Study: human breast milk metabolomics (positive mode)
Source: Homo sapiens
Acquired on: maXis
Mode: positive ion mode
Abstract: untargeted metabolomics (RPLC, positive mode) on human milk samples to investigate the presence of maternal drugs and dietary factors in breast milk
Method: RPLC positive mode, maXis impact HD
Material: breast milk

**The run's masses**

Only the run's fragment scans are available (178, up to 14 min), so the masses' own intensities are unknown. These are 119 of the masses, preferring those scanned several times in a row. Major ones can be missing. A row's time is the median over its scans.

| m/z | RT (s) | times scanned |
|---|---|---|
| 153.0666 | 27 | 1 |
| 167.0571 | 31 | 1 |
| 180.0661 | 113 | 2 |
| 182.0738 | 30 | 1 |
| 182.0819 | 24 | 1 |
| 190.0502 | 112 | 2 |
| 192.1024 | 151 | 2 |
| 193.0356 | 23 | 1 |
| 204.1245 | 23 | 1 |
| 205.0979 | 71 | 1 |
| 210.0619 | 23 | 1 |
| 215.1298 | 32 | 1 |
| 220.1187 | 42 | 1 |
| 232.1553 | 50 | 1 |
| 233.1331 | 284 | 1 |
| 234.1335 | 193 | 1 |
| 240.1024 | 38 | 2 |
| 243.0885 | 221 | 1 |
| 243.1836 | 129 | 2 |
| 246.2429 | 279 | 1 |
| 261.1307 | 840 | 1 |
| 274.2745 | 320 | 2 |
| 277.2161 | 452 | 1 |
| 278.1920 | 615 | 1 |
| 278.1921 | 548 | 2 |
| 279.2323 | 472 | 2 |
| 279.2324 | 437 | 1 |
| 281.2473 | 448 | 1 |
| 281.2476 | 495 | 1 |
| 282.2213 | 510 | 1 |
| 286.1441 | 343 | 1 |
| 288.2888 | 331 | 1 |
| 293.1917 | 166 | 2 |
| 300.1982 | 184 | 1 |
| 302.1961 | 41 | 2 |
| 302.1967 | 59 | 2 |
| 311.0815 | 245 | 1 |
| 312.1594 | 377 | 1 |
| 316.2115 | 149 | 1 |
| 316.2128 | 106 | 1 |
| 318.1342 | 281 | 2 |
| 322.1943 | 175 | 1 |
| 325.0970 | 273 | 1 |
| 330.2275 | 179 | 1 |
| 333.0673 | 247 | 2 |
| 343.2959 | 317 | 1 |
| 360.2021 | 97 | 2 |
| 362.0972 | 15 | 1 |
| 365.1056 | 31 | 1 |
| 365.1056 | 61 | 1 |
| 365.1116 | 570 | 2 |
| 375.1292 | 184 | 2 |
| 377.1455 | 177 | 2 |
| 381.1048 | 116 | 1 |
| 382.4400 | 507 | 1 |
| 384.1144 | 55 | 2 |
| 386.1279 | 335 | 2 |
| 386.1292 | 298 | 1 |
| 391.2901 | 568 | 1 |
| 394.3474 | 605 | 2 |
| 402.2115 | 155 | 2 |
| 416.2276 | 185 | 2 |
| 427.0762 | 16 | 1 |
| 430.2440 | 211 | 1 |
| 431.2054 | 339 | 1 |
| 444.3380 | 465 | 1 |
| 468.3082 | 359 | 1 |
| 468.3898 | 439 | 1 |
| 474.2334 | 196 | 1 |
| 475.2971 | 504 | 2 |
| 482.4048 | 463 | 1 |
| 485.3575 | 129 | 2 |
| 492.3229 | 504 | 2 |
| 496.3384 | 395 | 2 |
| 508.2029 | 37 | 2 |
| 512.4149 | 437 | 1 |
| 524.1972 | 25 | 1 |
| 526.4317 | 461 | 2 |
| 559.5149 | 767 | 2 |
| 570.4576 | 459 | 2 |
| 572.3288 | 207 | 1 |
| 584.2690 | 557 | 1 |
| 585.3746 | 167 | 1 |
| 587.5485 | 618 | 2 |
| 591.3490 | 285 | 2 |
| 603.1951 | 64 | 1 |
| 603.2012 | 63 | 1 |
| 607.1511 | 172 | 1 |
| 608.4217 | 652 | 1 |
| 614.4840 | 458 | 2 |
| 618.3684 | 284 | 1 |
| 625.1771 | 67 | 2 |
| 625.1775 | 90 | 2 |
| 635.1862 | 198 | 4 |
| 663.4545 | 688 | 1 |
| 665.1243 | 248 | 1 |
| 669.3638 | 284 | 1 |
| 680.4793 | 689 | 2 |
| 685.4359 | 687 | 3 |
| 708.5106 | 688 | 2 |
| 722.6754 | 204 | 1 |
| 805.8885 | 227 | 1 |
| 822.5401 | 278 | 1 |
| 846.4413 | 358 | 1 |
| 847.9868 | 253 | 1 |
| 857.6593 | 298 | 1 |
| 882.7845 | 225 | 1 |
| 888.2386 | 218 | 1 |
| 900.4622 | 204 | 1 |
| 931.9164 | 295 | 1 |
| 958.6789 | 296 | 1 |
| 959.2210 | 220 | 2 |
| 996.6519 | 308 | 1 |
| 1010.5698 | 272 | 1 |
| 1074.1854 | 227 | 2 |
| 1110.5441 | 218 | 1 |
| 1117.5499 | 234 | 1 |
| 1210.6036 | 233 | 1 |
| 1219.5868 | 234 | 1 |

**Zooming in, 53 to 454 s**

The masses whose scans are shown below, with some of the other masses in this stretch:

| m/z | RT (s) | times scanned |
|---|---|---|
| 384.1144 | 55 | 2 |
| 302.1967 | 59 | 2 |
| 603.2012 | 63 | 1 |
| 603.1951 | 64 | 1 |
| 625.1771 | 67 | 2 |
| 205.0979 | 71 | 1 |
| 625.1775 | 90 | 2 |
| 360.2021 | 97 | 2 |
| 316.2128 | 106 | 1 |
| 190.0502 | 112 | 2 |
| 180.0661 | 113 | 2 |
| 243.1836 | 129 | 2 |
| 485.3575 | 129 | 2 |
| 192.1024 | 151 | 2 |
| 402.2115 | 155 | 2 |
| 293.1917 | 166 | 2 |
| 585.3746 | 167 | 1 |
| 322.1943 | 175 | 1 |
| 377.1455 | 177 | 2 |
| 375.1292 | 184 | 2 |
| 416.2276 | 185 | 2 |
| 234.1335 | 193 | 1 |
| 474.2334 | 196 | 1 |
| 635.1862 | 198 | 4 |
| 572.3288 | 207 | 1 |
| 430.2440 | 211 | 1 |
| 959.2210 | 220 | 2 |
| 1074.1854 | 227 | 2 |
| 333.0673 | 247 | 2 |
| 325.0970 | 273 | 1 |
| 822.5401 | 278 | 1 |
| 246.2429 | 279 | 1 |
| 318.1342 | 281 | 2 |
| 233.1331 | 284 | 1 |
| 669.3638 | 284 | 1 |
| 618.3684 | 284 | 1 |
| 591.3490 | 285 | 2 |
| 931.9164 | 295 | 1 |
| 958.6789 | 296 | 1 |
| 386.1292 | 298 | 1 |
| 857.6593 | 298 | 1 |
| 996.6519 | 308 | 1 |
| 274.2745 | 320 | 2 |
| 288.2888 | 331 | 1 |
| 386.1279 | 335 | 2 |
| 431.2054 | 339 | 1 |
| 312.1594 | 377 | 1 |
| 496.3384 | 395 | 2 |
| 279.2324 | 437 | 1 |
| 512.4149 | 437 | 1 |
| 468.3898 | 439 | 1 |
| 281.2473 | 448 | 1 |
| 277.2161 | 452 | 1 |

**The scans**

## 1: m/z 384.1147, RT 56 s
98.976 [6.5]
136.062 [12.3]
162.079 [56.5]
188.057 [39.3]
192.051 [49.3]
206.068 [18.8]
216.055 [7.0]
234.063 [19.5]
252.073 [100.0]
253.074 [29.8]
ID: Level 3: C14H17N5O8 | [M+H]+ | S-N6-succinyladenosine or isomer | O=C(O)CC(Nc1ncnc2c1ncn2C1OC(CO)C(O)C1O)C(=O)O. (Nucleosides, nucleotides, and analogues > Purine nucleosides).
Annotated peaks:
136.062 = C5H6N5+
162.079 = C7H8N5+
252.073 = C9H10N5O4+

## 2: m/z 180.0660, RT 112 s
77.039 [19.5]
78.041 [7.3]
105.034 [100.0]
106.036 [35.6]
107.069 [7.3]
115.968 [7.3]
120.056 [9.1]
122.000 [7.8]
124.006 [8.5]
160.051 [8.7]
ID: The ion is C9H10NO3+. Confidence 1.00.
Annotated peaks:
77.039 = C6H5+
105.034 = C7H5O+

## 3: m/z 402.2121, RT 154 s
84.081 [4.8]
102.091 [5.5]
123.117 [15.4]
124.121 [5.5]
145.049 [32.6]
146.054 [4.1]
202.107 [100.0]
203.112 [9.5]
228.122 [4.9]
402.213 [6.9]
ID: Likely formula C19H31NO8 ([M+H]+, ion C19H32NO8+). Confidence 0.94. Class: Carboxylic acids and derivatives.
Annotated peaks:
84.081 = C5H10N+
102.091 = C5H12NO+
123.117 = C9H15+
145.049 = C6H9O4+
202.107 = C9H16NO4+
228.122 = C11H18NO4+
402.213 = C19H32NO8+ precursor
Structure candidates for C19H31NO8 [M+H]+, most likely first:
0.22 CC1(C)CC(OC(=O)CCC(=O)O)CC(C)(C)N1CCOC(=O)CCC(=O)O (in silico)
0.78 other

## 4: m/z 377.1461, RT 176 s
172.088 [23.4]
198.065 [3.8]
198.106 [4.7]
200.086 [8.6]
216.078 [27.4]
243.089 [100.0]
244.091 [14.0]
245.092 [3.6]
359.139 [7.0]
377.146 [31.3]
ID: Formula C17H20N4O6, ion [M+H]+. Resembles Riboflavin (Cc1cc2nc3c(O)nc(=O)nc-3n(CC(O)C(O)C(O)CO)c2cc1C) but not peak for peak; possibly an isomer.
Annotated peaks:
172.088 = C10H10N3+
198.065 = C11H8N3O+
216.078 = C11H10N3O2+
377.146 = C17H21N4O6+ precursor

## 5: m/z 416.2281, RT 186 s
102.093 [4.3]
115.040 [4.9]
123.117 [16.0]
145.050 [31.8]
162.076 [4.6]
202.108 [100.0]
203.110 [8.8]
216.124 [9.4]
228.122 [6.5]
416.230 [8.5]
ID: Likely formula C20H33NO8 ([M+H]+, ion C20H34NO8+). Confidence 0.93.
Annotated peaks:
102.093 = C5H12NO+
115.040 = C5H7O3+
123.117 = C9H15+
145.050 = C6H9O4+
162.076 = C6H12NO4+
202.108 = C9H16NO4+
216.124 = C10H18NO4+
228.122 = C11H18NO4+
416.230 = C20H34NO8+ precursor
Structure candidates for C20H33NO8 [M+H]+, most likely first:
0.21 COC(=O)CCC(=O)OC1CC(C)(C)N(CCOC(=O)CCC(=O)O)C(C)(C)C1 (in silico)
0.79 other

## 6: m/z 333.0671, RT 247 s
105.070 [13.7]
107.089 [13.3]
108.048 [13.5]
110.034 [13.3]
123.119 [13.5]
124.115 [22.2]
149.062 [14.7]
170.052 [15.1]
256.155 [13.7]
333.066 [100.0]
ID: The ion is C12H14N4NaO4S+. Confidence 0.92. Class: Benzene and substituted derivatives. Another ion of the same compound would help confirm this.
Annotated peaks:
105.070 = C8H9+
108.048 = C3H10NOS+
333.066 = C12H14N4NaO4S+ precursor

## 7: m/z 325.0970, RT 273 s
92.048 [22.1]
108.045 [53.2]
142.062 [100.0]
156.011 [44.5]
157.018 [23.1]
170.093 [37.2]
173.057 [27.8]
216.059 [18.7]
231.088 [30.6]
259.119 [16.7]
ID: Likely formula C13H16N4O4S ([M+H]+, ion C13H17N4O4S+). Confidence 0.92. Class: Benzene and substituted derivatives. A better scan would help confirm this.
Annotated peaks:
92.048 = C6H6N+
108.045 = C6H6NO+
142.062 = C5H8N3O2+
156.011 = C6H6NO2S+
157.018 = C4H5N4OS+
170.093 = C7H12N3O2+
173.057 = C6H9N2O4+
216.059 = C11H10N3S+
231.088 = C11H11N4O2+
259.119 = C13H15N4O2+

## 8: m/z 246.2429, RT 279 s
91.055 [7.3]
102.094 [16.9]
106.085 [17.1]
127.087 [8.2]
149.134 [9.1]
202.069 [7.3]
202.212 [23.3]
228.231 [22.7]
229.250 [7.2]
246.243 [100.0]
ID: Ion formula probably C14H32NO2+.

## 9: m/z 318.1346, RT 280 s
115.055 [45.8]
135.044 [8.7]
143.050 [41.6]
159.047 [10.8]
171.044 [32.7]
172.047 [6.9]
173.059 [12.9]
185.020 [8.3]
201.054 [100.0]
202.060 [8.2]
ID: The ion is C17H20NO5+. Confidence 1.00.
Annotated peaks:
115.055 = C9H7+
135.044 = C8H7O2+
143.050 = C10H7O+
171.044 = C11H7O2+
173.059 = C11H9O2+
201.054 = C12H9O3+

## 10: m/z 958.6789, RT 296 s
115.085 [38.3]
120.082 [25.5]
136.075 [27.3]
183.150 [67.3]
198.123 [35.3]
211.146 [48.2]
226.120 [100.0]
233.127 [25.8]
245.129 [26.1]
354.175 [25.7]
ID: By mass alone: 115.085 C5H11N2O+. No formula scored well. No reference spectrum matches.

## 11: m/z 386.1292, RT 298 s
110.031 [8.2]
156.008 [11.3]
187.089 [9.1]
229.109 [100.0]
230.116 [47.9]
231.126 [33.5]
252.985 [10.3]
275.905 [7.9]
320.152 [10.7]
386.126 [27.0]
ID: Likely formula C18H19N5O3S ([M+H]+, ion C18H20N5O3S+). Confidence 0.82.
Annotated peaks:
229.109 = C12H13N4O+
320.152 = C18H18N5O+
386.126 = C18H20N5O3S+ precursor
Structure candidates for C18H19N5O3S [M+H]+, most likely first:
0.14 COc1ccc(C)c(Nc2nccnc2NS(=O)(=O)c2cccc(N)c2)c1
0.05 Nc1ccc(S(=O)(=O)Nc2nc3ccccc3nc2N2CCOCC2)cc1
0.81 other

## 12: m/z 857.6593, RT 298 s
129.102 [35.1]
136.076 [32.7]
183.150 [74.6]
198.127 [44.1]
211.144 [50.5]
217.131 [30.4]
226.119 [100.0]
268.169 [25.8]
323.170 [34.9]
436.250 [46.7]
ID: No formula scored well. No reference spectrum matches.

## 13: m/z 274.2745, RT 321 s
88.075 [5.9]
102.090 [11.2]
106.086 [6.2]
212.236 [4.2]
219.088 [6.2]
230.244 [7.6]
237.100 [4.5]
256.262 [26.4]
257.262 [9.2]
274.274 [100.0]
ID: Ion formula probably C16H36NO2+.

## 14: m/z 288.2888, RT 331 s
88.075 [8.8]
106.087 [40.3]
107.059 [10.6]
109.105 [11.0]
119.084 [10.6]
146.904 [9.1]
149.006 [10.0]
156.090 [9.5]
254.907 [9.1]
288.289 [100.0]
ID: Ion formula probably C17H38NO2+.

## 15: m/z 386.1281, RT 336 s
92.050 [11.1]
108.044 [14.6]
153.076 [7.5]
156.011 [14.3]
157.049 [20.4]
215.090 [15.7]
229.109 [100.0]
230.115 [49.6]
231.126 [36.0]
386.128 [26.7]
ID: Likely formula C18H19N5O3S ([M+H]+, ion C18H20N5O3S+). Confidence 0.93.
Annotated peaks:
92.050 = C6H6N+
108.044 = C6H6NO+
153.076 = C6H9N4O+
156.011 = C6H6NO2S+
215.090 = C14H15S+
229.109 = C12H13N4O+
231.126 = C12H15N4O+
386.128 = C18H20N5O3S+ precursor
Structure candidates for C18H19N5O3S [M+H]+, most likely first:
0.11 Nc1ccc(S(=O)(=O)Nc2nc3ccccc3nc2N2CCOCC2)cc1
0.89 other

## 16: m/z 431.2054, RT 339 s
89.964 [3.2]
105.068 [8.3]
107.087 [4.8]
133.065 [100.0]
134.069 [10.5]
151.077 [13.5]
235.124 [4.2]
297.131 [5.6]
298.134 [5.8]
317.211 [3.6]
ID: Ion formula probably C24H31O7+. A better scan would help confirm this. Confidence 0.70.
Annotated peaks:
107.087 = C8H11+
133.065 = C9H9O+

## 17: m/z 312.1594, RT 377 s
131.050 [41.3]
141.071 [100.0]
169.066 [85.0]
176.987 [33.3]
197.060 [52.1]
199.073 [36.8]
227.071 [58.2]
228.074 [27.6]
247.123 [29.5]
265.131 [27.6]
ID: [M+H]+ of C19H21NO3; best candidate, uncertain: Piperettine, O=C(C=CC=CC=Cc1ccc2c(c1)OCO2)N1CCCCC1. Much of the strong signal is not assigned to this ion.

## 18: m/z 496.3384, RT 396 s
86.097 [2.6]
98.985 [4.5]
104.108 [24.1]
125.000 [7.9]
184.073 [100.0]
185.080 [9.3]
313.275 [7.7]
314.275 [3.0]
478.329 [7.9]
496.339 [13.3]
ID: lysophosphatidylcholine; LPC 16:0; C24H50NO7P; [M+H]+.
Annotated peaks:
98.985 = H4O4P+
104.108 = C5H14NO+
125.000 = C2H6O4P+
184.073 = C5H15NO4P+
185.080 = C9H13O4+
313.275 = C19H37O3+
478.329 = C24H49NO6P+
496.339 = C24H51NO7P+ precursor

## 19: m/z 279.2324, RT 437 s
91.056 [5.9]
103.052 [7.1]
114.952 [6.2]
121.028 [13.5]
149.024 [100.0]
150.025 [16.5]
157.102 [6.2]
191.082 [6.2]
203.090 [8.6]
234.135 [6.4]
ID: Ion formula probably C18H31O2+. A better scan would help confirm this. Much of the strong signal is not assigned to this ion.

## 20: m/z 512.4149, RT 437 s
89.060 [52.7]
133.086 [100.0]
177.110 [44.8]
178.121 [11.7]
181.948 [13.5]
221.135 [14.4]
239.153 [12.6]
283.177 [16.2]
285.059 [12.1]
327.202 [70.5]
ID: Ion formula probably C26H58NO8+. Confidence 0.61.
Annotated peaks:
89.060 = C4H9O2+
133.086 = C6H13O3+
178.121 = C11H16NO+
283.177 = C12H27O7+
327.202 = C14H31O8+
Structure candidates for C26H54O8 [M+NH4]+, most likely first:
0.44 Dodecylheptaglycol, CCCCCCCCCCCCOCCOCCOCCOCCOCCOCCOCCO
0.56 other

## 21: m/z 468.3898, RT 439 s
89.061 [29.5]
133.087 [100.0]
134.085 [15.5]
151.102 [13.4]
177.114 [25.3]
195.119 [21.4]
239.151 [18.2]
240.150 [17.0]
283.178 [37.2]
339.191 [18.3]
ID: Ion formula probably C24H54NO7+. Confidence 0.59.
Annotated peaks:
283.178 = C12H27O7+
Structure candidates for C24H50O7 [M+NH4]+, most likely first:
0.39 Hexaethylene glycol monododecyl ether, CCCCCCCCCCCCOCCOCCOCCOCCOCCOCCO
0.61 other

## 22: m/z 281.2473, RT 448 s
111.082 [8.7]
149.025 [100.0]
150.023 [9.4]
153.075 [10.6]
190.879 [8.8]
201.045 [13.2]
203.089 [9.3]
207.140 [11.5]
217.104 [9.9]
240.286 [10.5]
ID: The ion is C18H33O2+. A better scan would help confirm this. Much of the strong signal is not assigned to this ion.

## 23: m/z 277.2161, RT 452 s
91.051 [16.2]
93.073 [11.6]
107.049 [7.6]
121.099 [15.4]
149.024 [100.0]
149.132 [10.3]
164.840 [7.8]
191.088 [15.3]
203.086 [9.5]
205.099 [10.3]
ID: The ion is C18H29O2+. A better scan would help confirm this. Much of the strong signal is not assigned to this ion.

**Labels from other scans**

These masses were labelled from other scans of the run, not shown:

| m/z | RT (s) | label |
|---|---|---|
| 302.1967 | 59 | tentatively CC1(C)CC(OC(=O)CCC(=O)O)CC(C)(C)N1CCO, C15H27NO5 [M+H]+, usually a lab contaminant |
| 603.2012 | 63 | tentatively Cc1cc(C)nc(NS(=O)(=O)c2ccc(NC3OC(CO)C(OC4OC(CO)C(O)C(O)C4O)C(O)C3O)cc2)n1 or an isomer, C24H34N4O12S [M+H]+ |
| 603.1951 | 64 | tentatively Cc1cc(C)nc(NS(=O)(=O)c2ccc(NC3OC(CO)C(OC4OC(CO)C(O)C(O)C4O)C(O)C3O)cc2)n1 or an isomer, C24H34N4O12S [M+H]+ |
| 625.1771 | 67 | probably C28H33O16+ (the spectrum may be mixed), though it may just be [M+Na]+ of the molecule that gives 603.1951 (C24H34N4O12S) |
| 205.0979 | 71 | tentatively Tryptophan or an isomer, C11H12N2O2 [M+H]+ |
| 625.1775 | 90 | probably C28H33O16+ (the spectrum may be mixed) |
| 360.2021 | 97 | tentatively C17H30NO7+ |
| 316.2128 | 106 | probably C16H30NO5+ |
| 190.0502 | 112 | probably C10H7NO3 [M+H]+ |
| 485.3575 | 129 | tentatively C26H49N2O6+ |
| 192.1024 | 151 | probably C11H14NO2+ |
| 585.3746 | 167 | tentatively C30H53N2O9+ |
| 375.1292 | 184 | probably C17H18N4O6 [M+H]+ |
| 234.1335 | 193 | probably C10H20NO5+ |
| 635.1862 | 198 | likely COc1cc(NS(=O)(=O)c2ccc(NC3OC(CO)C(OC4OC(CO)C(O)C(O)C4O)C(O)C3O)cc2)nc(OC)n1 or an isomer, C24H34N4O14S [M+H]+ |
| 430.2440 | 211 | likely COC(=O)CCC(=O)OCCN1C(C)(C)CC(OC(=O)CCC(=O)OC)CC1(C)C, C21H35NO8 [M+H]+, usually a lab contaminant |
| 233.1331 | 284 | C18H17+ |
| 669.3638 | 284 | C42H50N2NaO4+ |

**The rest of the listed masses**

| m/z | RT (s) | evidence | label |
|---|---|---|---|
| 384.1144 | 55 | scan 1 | tentatively S-N6-succinyladenosine or an isomer, C14H17N5O8 [M+H]+ |
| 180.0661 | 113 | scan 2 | C9H10NO3+ |
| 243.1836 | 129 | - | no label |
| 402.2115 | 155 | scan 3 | probably C19H31NO8 [M+H]+ |
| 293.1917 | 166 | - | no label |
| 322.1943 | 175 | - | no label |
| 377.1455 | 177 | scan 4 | tentatively Riboflavin or an isomer, C17H20N4O6 [M+H]+ |
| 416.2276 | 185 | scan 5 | probably C20H33NO8 [M+H]+ |
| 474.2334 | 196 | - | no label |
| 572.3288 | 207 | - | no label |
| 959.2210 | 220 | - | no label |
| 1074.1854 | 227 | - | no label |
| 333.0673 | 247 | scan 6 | probably C12H14N4NaO4S+ |
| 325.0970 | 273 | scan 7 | probably C13H16N4O4S [M+H]+ |
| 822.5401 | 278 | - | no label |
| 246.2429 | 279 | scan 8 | tentatively C14H32NO2+ |
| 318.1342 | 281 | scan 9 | C17H20NO5+ |
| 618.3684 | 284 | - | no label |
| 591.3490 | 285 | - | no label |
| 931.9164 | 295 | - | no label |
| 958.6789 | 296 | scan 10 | no label |
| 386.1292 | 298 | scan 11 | probably C18H19N5O3S [M+H]+ |
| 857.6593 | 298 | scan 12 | no label |
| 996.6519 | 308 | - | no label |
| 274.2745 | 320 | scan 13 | tentatively C16H36NO2+ |
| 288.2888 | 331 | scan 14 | tentatively C17H38NO2+ |
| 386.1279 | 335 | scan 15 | probably C18H19N5O3S [M+H]+ |
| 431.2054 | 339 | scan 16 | tentatively C24H31O7+ |
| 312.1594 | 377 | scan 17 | tentatively Piperettine, C19H21NO3 [M+H]+ (the spectrum may be mixed) |
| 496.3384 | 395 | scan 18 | LPC 16:0, C24H50NO7P [M+H]+ |
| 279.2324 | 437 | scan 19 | tentatively C18H31O2+ (the spectrum may be mixed) |
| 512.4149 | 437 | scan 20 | tentatively C26H58NO8+ |
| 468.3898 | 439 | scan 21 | tentatively C24H54NO7+ |
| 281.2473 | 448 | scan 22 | probably C18H33O2+ (the spectrum may be mixed) |
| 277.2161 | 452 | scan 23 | probably C18H29O2+ (the spectrum may be mixed) |